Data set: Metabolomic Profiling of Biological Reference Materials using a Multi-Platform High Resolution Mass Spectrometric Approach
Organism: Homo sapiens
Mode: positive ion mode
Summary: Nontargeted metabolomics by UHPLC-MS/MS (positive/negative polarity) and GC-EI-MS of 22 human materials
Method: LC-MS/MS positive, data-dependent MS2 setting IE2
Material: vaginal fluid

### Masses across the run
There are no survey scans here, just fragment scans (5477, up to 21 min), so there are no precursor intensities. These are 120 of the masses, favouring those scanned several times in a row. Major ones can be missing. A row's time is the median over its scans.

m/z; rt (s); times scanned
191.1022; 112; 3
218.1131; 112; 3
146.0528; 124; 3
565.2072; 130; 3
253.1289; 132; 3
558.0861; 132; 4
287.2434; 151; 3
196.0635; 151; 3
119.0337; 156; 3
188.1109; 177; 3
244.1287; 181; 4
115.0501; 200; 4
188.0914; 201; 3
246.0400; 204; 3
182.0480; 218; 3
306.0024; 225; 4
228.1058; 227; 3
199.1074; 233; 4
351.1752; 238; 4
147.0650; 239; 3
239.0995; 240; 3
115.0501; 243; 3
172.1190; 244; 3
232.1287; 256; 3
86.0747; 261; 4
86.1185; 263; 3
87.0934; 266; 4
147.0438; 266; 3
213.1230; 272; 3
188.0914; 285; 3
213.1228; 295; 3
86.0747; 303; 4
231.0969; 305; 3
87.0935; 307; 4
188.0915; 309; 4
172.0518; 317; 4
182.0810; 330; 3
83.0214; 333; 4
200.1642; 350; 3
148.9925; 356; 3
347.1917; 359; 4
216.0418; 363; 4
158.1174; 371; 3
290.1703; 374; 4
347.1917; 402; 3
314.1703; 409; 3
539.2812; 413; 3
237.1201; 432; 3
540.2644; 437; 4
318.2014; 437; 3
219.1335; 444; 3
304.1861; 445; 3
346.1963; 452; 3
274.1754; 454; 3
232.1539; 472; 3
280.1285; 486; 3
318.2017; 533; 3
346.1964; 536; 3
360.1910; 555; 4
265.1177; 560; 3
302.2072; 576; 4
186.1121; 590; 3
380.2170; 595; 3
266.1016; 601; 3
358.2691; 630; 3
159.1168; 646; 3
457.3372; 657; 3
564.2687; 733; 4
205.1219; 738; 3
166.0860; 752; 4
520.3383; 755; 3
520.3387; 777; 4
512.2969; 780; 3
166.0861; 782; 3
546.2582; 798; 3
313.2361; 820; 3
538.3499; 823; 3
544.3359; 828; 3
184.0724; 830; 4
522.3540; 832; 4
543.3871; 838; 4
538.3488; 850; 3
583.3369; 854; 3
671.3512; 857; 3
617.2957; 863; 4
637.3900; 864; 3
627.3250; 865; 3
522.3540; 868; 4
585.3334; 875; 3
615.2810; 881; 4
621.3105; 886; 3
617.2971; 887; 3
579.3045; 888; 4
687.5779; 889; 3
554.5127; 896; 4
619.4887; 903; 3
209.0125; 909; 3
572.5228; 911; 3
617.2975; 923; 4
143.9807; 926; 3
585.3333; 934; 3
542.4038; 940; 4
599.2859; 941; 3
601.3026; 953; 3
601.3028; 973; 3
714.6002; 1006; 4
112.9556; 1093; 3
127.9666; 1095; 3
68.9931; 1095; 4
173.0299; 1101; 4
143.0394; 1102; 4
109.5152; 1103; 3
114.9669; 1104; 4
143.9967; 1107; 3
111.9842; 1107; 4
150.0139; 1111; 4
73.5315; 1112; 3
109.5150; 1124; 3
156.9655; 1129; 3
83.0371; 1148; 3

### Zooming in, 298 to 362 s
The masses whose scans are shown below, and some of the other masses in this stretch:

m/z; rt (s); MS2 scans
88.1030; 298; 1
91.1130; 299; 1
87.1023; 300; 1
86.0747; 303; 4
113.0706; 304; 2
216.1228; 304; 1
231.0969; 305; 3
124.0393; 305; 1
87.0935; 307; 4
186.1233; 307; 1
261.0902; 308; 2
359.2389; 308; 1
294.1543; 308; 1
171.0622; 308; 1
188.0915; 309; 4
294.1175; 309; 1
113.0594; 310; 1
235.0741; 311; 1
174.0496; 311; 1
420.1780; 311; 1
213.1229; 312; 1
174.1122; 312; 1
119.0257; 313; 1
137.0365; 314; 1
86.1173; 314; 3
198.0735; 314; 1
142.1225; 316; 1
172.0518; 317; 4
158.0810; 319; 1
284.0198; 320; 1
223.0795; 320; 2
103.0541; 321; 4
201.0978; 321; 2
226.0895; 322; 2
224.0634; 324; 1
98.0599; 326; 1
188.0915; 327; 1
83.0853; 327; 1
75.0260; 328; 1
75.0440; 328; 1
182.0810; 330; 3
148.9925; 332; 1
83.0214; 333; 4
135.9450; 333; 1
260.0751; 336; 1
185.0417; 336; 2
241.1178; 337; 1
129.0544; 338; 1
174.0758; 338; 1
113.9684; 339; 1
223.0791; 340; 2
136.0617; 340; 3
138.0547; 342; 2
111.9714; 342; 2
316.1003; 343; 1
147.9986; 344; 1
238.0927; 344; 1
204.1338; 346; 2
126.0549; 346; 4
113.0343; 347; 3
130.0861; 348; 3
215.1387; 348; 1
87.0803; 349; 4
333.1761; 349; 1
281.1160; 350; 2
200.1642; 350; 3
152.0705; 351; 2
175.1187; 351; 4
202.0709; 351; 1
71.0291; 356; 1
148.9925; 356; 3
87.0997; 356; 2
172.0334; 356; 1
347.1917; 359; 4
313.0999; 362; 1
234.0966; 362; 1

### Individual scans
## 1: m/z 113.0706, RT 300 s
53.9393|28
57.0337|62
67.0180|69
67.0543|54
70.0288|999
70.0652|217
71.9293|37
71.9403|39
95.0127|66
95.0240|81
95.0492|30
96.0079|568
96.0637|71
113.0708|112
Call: The ion is C5H9N2O+.
Fragment ions: 57.0337 = C3H5O+; 67.0180 = C4H3O+; 70.0288 = C3H4NO+; 70.0652 = C4H8N+; 113.0708 = C5H9N2O+ precursor
Chance of each structure for C5H8N2O [M+H]+: 14% 4,5-dimethyl-1,5-dihydroimidazol-2-one, CC1=NC(=O)NC1C; 11% 4-methyl-5,6-dihydro-1H-pyrimidin-2-one, CC1=NC(=O)NCC1; 8% 2,4-dimethyl-1,2-dihydroimidazol-5-one, CC1=NC(C)NC1=O; 6% 2-methyl-2,3-dihydro-1H-pyrimidin-4-one, CC1NC=CC(=O)N1; 61% none of these

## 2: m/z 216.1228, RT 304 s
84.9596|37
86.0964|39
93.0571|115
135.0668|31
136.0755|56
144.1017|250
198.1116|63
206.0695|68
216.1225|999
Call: Tentative composition C10H18NO4+.
Fragment ions: 86.0964 = C5H12N+; 93.0571 = C6H7N+•; 135.0668 = C8H9NO+•; 136.0755 = C8H10NO+; 144.1017 = C7H14NO2+; 198.1116 = C10H16NO3+; 216.1225 = C10H18NO4+ precursor
Chance of each structure for C10H17NO4 [M+H]+: 12% 2-(butylcarbamoyloxy)ethyl prop-2-enoate, C=CC(=O)OCCOC(=O)NCCCC; 3% CCC(C)C1NC(=O)C(C(C)O)OC1=O; 85% none of these

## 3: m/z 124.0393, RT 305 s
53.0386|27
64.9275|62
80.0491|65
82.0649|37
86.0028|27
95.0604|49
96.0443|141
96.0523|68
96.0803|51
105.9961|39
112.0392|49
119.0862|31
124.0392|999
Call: Likely formula C6H5NO2 ([M+H]+, ion C6H6NO2+).

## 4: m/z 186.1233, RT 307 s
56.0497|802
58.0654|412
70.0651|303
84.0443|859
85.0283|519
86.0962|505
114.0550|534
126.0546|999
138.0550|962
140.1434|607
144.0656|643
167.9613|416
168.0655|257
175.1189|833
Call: The ion is C8H16N3O2+. A better scan would help confirm this.
Fragment ions: 56.0497 = C3H6N+; 58.0654 = C3H8N+; 70.0651 = C4H8N+; 84.0443 = C4H6NO+; 85.0283 = C4H5O2+; 86.0962 = C5H12N+; 114.0550 = C5H8NO2+; 126.0546 = C6H8NO2+

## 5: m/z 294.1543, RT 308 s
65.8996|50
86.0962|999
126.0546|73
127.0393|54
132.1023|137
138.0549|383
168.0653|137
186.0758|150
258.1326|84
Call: Tentative composition C12H24NO7+.
Fragment ions: 86.0962 = C5H12N+; 126.0546 = C6H8NO2+; 127.0393 = C6H7O3+; 132.1023 = C6H14NO2+; 138.0549 = C7H8NO2+; 258.1326 = C12H20NO5+
Chance of each structure for C12H23NO7 [M+H]+: 14% Fructosyl leucine, CC(C)CC(NC1(CO)OC(CO)C(O)C1O)C(=O)O; 4% Fructosyl isoleucine, CCC(C)C(NC1(CO)OC(CO)C(O)C1O)C(=O)O; 82% none of these

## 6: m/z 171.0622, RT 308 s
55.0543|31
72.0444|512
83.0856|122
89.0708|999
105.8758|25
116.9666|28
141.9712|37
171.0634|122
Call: Tentative composition C6H12NaO4+.

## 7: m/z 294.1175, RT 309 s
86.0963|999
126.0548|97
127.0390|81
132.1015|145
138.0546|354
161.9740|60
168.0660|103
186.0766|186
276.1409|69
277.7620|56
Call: Likely formula C11H19NO8 ([M+H]+, ion C11H20NO8+). Likely class: Organooxygen compounds.
Fragment ions: 86.0963 = C5H12N+; 126.0548 = C6H8NO2+; 127.0390 = C6H7O3+; 132.1015 = C6H14NO2+; 138.0546 = C7H8NO2+; 168.0660 = C8H10NO3+; 186.0766 = C8H12NO4+

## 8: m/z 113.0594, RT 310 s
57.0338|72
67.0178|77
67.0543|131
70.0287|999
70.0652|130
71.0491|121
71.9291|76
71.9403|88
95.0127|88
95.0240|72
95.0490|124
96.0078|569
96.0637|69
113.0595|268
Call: Losses from the precursor: H2O to 95.0490, C2H2O to 71.0491, CH2O2 to 67.0543. Fragments with one fitting formula: 95.0490 C6H7O+, 71.0491 C4H7O+, 70.0287 C3H4NO+, 67.0543 C5H7+, 67.0178 C4H3O+, 57.0338 C3H5O+. No formula scored well. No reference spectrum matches.

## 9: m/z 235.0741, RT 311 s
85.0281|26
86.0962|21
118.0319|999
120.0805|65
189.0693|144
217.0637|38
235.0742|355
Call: Likely formula C8H14N2O4S ([M+H]+, ion C8H15N2O4S+).
Fragment ions: 118.0319 = C4H8NOS+; 120.0805 = C8H10N+; 189.0693 = C7H13N2O2S+; 235.0742 = C8H15N2O4S+ precursor
Chance of each structure for C8H14N2O4S [M+H]+: 14% CC(NC(=O)C1C[S+]([O-])CCN1)C(=O)O (in silico); 86% none of these

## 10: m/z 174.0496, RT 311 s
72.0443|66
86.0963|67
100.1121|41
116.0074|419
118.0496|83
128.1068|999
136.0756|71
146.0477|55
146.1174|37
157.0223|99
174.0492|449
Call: Fragments with one fitting formula: 118.0496 C4H8NO3+, 72.0443 C3H6NO+. No formula scored well. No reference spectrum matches.

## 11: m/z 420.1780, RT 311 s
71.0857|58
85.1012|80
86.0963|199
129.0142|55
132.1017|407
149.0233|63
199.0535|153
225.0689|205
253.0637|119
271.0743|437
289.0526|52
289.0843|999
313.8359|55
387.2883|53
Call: Fragments with one fitting formula: 132.1017 C6H14NO2+, 86.0963 C5H12N+, 85.1012 C6H13+, 71.0857 C5H11+. Possible markers: 86.0963 (leucine or isoleucine immonium). No formula scored well. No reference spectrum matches.

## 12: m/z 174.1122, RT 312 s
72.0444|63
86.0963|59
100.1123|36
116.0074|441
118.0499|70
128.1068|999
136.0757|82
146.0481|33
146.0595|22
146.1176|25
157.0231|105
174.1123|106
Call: The ion is C8H16NO3+.
Fragment ions: 72.0444 = C3H6NO+; 86.0963 = C5H12N+; 118.0499 = C4H8NO3+; 128.1068 = C7H14NO+; 174.1123 = C8H16NO3+ precursor
Chance of each structure for C8H15NO3 [M+H]+: 14% CC(C)CC(NCC=O)C(=O)O (in silico); 86% none of these

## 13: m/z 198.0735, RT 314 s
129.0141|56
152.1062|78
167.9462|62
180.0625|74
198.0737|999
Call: Tentative composition C7H13NNaO4+.

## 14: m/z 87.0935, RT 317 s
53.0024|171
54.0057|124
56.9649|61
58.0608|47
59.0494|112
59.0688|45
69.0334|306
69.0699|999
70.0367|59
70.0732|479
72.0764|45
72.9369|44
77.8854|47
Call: No formula scored well. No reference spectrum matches.

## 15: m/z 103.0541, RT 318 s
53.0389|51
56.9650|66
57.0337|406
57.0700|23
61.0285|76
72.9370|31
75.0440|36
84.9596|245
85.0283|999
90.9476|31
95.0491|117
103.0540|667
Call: The ion is C8H7+. Another ion of the same compound would help confirm this. Some main peaks are unassigned, so the spectrum may be mixed.

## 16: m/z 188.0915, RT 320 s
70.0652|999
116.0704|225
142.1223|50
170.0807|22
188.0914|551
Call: Tentative composition C8H14NO4+.
Fragment ions: 70.0652 = C4H8N+; 116.0704 = C5H10NO2+; 188.0914 = C8H14NO4+ precursor

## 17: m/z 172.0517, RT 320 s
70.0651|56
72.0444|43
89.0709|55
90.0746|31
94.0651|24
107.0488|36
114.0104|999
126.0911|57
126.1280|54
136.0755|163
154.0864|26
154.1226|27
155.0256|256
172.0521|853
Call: Tentative composition C8H11ClNO+.
Fragment ions: 70.0651 = C4H8N+; 72.0444 = C3H6NO+; 114.0104 = C5H5ClN+; 136.0755 = C8H10NO+; 155.0256 = C8H8ClO+; 172.0521 = C8H11ClNO+ precursor

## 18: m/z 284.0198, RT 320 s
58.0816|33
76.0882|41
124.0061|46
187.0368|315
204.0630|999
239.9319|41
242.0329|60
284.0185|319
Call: Tentative composition C9H11NNaO6S+. Another ion of the same compound would help confirm this.
Fragment ions: 124.0061 = C2H6NO3S+; 187.0368 = C9H8NaO3+; 204.0630 = C9H11NNaO3+; 284.0185 = C9H11NNaO6S+ precursor

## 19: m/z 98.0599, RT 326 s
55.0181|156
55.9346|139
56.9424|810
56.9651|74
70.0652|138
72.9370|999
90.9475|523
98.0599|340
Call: The ion is C5H8NO+. Another ion of the same compound would help confirm this. Some main peaks are unassigned, so the spectrum may be mixed.

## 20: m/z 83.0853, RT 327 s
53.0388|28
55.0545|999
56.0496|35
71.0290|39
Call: The ion is C6H11+.
Fragment ions: 55.0545 = C4H7+

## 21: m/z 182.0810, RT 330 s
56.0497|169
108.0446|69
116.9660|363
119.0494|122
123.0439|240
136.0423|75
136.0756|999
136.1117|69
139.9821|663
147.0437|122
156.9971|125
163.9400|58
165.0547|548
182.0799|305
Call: Losses from the precursor: NH3 to 165.0547, H2O + NH3 to 147.0437, CH2O2 to 136.0756. Fragments with one fitting formula: 136.0756 C8H10NO+, 123.0439 C7H7O2+, 108.0446 C6H6NO+, 56.0497 C3H6N+. Possible markers: 136.0756 (tyrosine immonium). No formula scored well. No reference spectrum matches.

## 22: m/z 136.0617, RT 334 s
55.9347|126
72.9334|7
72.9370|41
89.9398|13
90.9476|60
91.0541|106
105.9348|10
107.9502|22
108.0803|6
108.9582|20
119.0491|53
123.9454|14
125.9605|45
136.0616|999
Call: The ion is C5H6N5+. A better scan would help confirm this.

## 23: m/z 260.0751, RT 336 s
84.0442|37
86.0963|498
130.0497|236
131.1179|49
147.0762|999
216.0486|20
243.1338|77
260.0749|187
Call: The ion is C9H11N5NaO3+. Another ion of the same compound would help confirm this.

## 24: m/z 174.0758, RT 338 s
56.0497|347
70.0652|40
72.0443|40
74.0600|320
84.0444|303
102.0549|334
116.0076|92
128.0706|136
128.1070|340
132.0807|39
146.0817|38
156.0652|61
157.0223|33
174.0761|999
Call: The ion is C7H12NO4+.
Fragment ions: 56.0497 = C3H6N+; 70.0652 = C4H8N+; 72.0443 = C3H6NO+; 74.0600 = C3H8NO+; 84.0444 = C4H6NO+; 102.0549 = C4H8NO2+; 128.0706 = C6H10NO2+; 146.0817 = C6H12NO3+; 156.0652 = C7H10NO3+; 174.0761 = C7H12NO4+ precursor
Chance of each structure for C7H13NO5 [M+H-H2O]+: 5% N-lactoylthreonine, CC(O)C(=O)NC(C(=O)O)C(C)O; 4% 2-amino-3-(2-hydroxypropanoyloxy)butanoic acid, CC(O)C(=O)OC(C)C(N)C(=O)O; 3% 2-[(2S,3R)-2-amino-3-hydroxybutanoyl]oxypropanoic acid, CC(OC(=O)C(N)C(C)O)C(=O)O; 88% none of these

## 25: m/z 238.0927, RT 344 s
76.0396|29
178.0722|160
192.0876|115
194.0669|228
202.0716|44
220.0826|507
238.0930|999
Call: [M+H]+ of Biopterin (C9H11N5O3); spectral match. CC(O)C(O)c1cnc2[nH]c(N)nc(=O)c2n1.
Fragment ions: 178.0722 = C7H8N5O+; 192.0876 = C8H10N5O+; 194.0669 = C7H8N5O2+; 202.0716 = C9H8N5O+; 220.0826 = C9H10N5O2+; 238.0930 = C9H12N5O3+ precursor

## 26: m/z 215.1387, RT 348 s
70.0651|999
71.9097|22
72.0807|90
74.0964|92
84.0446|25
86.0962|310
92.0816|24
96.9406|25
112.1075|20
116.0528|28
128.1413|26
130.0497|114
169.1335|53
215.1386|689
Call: Tentatively H-Pro-Val-OH, CC(C)C(NC(=O)C1CCCN1)C(=O)O or a related isomer (C10H18N2O3, [M+H]+).
Fragment ions: 70.0651 = C4H8N+; 72.0807 = C4H10N+; 74.0964 = C4H12N+; 86.0962 = C5H12N+; 130.0497 = C5H8NO3+; 169.1335 = C9H17N2O+; 215.1386 = C10H19N2O3+ precursor
Chance of each structure for C10H18N2O3 [M+H]+: 38% H-Pro-Val-OH, CC(C)C(NC(=O)C1CCCN1)C(=O)O; 62% none of these

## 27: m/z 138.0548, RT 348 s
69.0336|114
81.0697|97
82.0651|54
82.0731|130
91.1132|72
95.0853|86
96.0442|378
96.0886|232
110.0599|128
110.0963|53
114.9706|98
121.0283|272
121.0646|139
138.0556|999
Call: The ion is C7H8NO2+.
Fragment ions: 69.0336 = C4H5O+; 82.0651 = C5H8N+; 96.0442 = C5H6NO+; 110.0599 = C6H8NO+; 121.0283 = C7H5O2+; 138.0556 = C7H8NO2+ precursor

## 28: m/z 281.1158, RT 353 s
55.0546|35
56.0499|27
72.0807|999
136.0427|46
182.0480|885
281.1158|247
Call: Likely formula C10H20N2O5S ([M+H]+, ion C10H21N2O5S+).
Fragment ions: 72.0807 = C4H10N+; 136.0427 = C4H10NO2S+; 182.0480 = C5H12NO4S+; 281.1158 = C10H21N2O5S+ precursor
Chance of each structure for C10H20N2O5S [M+H]+: 9% CC(C)C(N)C(=O)NC(CCS(C)(=O)=O)C(=O)O (in silico); 6% 2-(2-aminopentanoylamino)-4-methylsulfonylbutanoic acid, CCCC(N)C(=O)NC(CCS(C)(=O)=O)C(=O)O; 85% none of these

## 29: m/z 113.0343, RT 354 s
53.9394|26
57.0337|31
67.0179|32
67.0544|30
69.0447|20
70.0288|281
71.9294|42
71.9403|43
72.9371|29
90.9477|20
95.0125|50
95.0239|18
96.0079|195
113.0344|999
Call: Likely formula C4H4N2O2 ([M+H]+, ion C4H5N2O2+).
Fragment ions: 57.0337 = C3H5O+; 69.0447 = C3H5N2+; 70.0288 = C3H4NO+; 95.0239 = C4H3N2O+; 96.0079 = C4H2NO2+; 113.0344 = C4H5N2O2+ precursor
Chance of each structure for C4H4N2O2 [M+H]+: 49% Uracil, O=c1cc[nH]c(=O)[nH]1; 51% none of these

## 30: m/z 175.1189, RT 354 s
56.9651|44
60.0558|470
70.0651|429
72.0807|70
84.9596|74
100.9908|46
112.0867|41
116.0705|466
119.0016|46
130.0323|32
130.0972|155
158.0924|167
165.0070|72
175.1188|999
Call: Putatively Arginine (C6H14N4O2, [M+H]+): N=C(N)NCCCC(N)C(=O)O.
Fragment ions: 70.0651 = C4H8N+; 72.0807 = C4H10N+; 112.0867 = C5H10N3+; 116.0705 = C5H10NO2+; 130.0972 = C5H12N3O+; 158.0924 = C6H12N3O2+; 175.1188 = C6H15N4O2+ precursor

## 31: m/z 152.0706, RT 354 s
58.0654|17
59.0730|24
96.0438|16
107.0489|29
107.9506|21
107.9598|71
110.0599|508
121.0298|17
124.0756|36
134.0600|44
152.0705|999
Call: The ion is C8H10NO2+.
Fragment ions: 107.0489 = C7H7O+; 110.0599 = C6H8NO+; 124.0756 = C7H10NO+; 134.0600 = C8H8NO+; 152.0705 = C8H10NO2+ precursor

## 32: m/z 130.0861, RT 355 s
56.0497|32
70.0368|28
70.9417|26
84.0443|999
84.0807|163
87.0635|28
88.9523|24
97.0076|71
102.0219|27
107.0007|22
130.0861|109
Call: The ion is C6H12NO2+. Likely class: Carboxylic acids and derivatives. May be an in-source fragment.
Fragment ions: 84.0443 = C4H6NO+; 84.0807 = C5H10N+; 130.0861 = C6H12NO2+ precursor

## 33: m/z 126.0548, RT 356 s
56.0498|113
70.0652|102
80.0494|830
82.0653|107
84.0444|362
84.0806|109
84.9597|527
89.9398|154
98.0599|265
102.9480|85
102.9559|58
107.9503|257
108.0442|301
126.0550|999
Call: The ion is C6H8NO2+.
Fragment ions: 56.0498 = C3H6N+; 70.0652 = C4H8N+; 80.0494 = C5H6N+; 82.0653 = C5H8N+; 84.0444 = C4H6NO+; 98.0599 = C5H8NO+; 108.0442 = C6H6NO+; 126.0550 = C6H8NO2+ precursor

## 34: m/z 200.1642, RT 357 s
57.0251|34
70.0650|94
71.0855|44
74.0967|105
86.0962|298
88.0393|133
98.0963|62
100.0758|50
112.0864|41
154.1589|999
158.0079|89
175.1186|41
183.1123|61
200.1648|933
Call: Likely formula C11H21NO2 ([M+H]+, ion C11H22NO2+).
Fragment ions: 70.0650 = C4H8N+; 71.0855 = C5H11+; 74.0967 = C4H12N+; 86.0962 = C5H12N+; 88.0393 = C3H6NO2+; 98.0963 = C6H12N+; 100.0758 = C5H10NO+; 154.1589 = C10H20N+; 200.1648 = C11H22NO2+ precursor

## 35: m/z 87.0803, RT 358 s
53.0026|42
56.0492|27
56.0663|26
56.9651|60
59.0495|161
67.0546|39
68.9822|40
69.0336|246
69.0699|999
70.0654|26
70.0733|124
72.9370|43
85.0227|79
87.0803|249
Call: Likely formula C5H10O ([M+H]+, ion C5H11O+).
Fragment ions: 59.0495 = C3H7O+; 69.0699 = C5H9+; 87.0803 = C5H11O+ precursor
Chance of each structure for C5H10O [M+H]+: 18% Cyclopentanol, OC1CCCC1; 10% Isoprenol, C=C(C)CCO; 6% 2-methyl-3-buten-2-ol, C=CC(C)(C)O; 5% Pentanal, CCCCC=O; 4% 4-penten-2-ol, C=CCC(C)O; 57% none of these

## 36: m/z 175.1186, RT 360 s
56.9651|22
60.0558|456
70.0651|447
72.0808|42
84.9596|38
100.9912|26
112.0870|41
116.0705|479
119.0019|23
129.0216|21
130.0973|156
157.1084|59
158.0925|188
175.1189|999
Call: [M+H]+ of Arginine (C6H14N4O2); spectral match. N(CCCC(N)C(=O)O)C(=N)N.
Fragment ions: 70.0651 = C4H8N+; 72.0808 = C4H10N+; 112.0870 = C5H10N3+; 116.0705 = C5H10NO2+; 130.0973 = C5H12N3O+; 157.1084 = C6H13N4O+; 158.0925 = C6H12N3O2+; 175.1189 = C6H15N4O2+ precursor

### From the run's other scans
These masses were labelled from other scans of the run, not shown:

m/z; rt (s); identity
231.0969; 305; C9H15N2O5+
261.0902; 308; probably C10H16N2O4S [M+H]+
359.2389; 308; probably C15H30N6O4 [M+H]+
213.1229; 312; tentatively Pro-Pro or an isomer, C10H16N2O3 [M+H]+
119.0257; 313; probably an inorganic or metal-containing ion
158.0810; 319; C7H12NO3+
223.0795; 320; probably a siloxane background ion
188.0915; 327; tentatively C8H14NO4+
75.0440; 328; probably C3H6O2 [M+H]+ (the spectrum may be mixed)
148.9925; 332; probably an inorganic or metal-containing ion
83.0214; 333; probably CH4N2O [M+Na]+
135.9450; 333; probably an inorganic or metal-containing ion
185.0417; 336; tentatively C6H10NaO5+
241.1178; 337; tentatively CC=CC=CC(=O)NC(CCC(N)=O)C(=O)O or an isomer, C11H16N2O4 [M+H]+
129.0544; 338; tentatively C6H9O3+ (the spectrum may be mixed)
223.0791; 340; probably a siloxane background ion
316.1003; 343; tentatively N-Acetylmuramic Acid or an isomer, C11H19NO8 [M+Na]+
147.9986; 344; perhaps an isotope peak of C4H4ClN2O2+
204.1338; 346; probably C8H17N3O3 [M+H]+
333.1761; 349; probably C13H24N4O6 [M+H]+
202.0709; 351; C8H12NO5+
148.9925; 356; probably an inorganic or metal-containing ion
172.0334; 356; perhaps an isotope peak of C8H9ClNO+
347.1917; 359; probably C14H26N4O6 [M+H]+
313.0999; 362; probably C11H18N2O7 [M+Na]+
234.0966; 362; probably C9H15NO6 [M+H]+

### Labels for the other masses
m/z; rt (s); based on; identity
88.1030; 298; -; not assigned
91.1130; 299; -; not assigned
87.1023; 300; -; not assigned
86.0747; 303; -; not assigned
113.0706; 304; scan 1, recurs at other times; C5H9N2O+ (perhaps background, or a peak's tail)
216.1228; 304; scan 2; tentatively C10H18NO4+
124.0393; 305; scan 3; probably C6H5NO2 [M+H]+
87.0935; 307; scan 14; not assigned
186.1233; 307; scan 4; probably C8H16N3O2+
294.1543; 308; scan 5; tentatively C12H24NO7+
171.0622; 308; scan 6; tentatively C6H12NaO4+
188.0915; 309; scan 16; tentatively C8H14NO4+
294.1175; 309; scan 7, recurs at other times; probably C11H19NO8 [M+H]+ (perhaps background, or a peak's tail)
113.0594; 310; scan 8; not assigned
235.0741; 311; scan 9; probably C8H14N2O4S [M+H]+
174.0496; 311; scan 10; not assigned
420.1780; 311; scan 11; not assigned
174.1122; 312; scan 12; C8H16NO3+
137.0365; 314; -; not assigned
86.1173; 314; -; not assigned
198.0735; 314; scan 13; tentatively C7H13NNaO4+
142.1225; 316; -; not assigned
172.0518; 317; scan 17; tentatively C8H11ClNO+
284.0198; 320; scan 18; tentatively C9H11NNaO6S+
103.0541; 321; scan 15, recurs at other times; probably C8H7+ (the spectrum may be mixed) (perhaps background, or a peak's tail)
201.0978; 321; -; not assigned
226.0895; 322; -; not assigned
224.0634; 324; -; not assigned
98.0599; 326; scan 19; probably C5H8NO+ (the spectrum may be mixed)
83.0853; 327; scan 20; C6H11+
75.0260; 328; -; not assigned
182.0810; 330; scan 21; not assigned
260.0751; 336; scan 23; probably C9H11N5NaO3+
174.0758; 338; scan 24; C7H12NO4+
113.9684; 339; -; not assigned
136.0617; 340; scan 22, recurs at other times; probably C5H6N5+ (perhaps background, or a peak's tail)
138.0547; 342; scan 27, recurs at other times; C7H8NO2+ (perhaps background, or a peak's tail)
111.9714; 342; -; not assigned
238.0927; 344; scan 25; putatively Biopterin, C9H11N5O3 [M+H]+
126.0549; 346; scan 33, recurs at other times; C6H8NO2+ (perhaps background, or a peak's tail)
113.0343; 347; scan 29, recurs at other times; probably C4H4N2O2 [M+H]+ (perhaps background, or a peak's tail)
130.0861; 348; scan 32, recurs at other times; C6H12NO2+ (perhaps background, or a peak's tail)
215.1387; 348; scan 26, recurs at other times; tentatively H-Pro-Val-OH or an isomer, C10H18N2O3 [M+H]+ (perhaps background, or a peak's tail)
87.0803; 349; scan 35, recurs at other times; probably C5H10O [M+H]+ (perhaps background, or a peak's tail)
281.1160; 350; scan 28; probably C10H20N2O5S [M+H]+
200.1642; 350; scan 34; probably C11H21NO2 [M+H]+
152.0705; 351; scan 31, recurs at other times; C8H10NO2+ (perhaps background, or a peak's tail)
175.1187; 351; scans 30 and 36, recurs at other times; putatively Arginine, C6H14N4O2 [M+H]+ (perhaps background, or a peak's tail)
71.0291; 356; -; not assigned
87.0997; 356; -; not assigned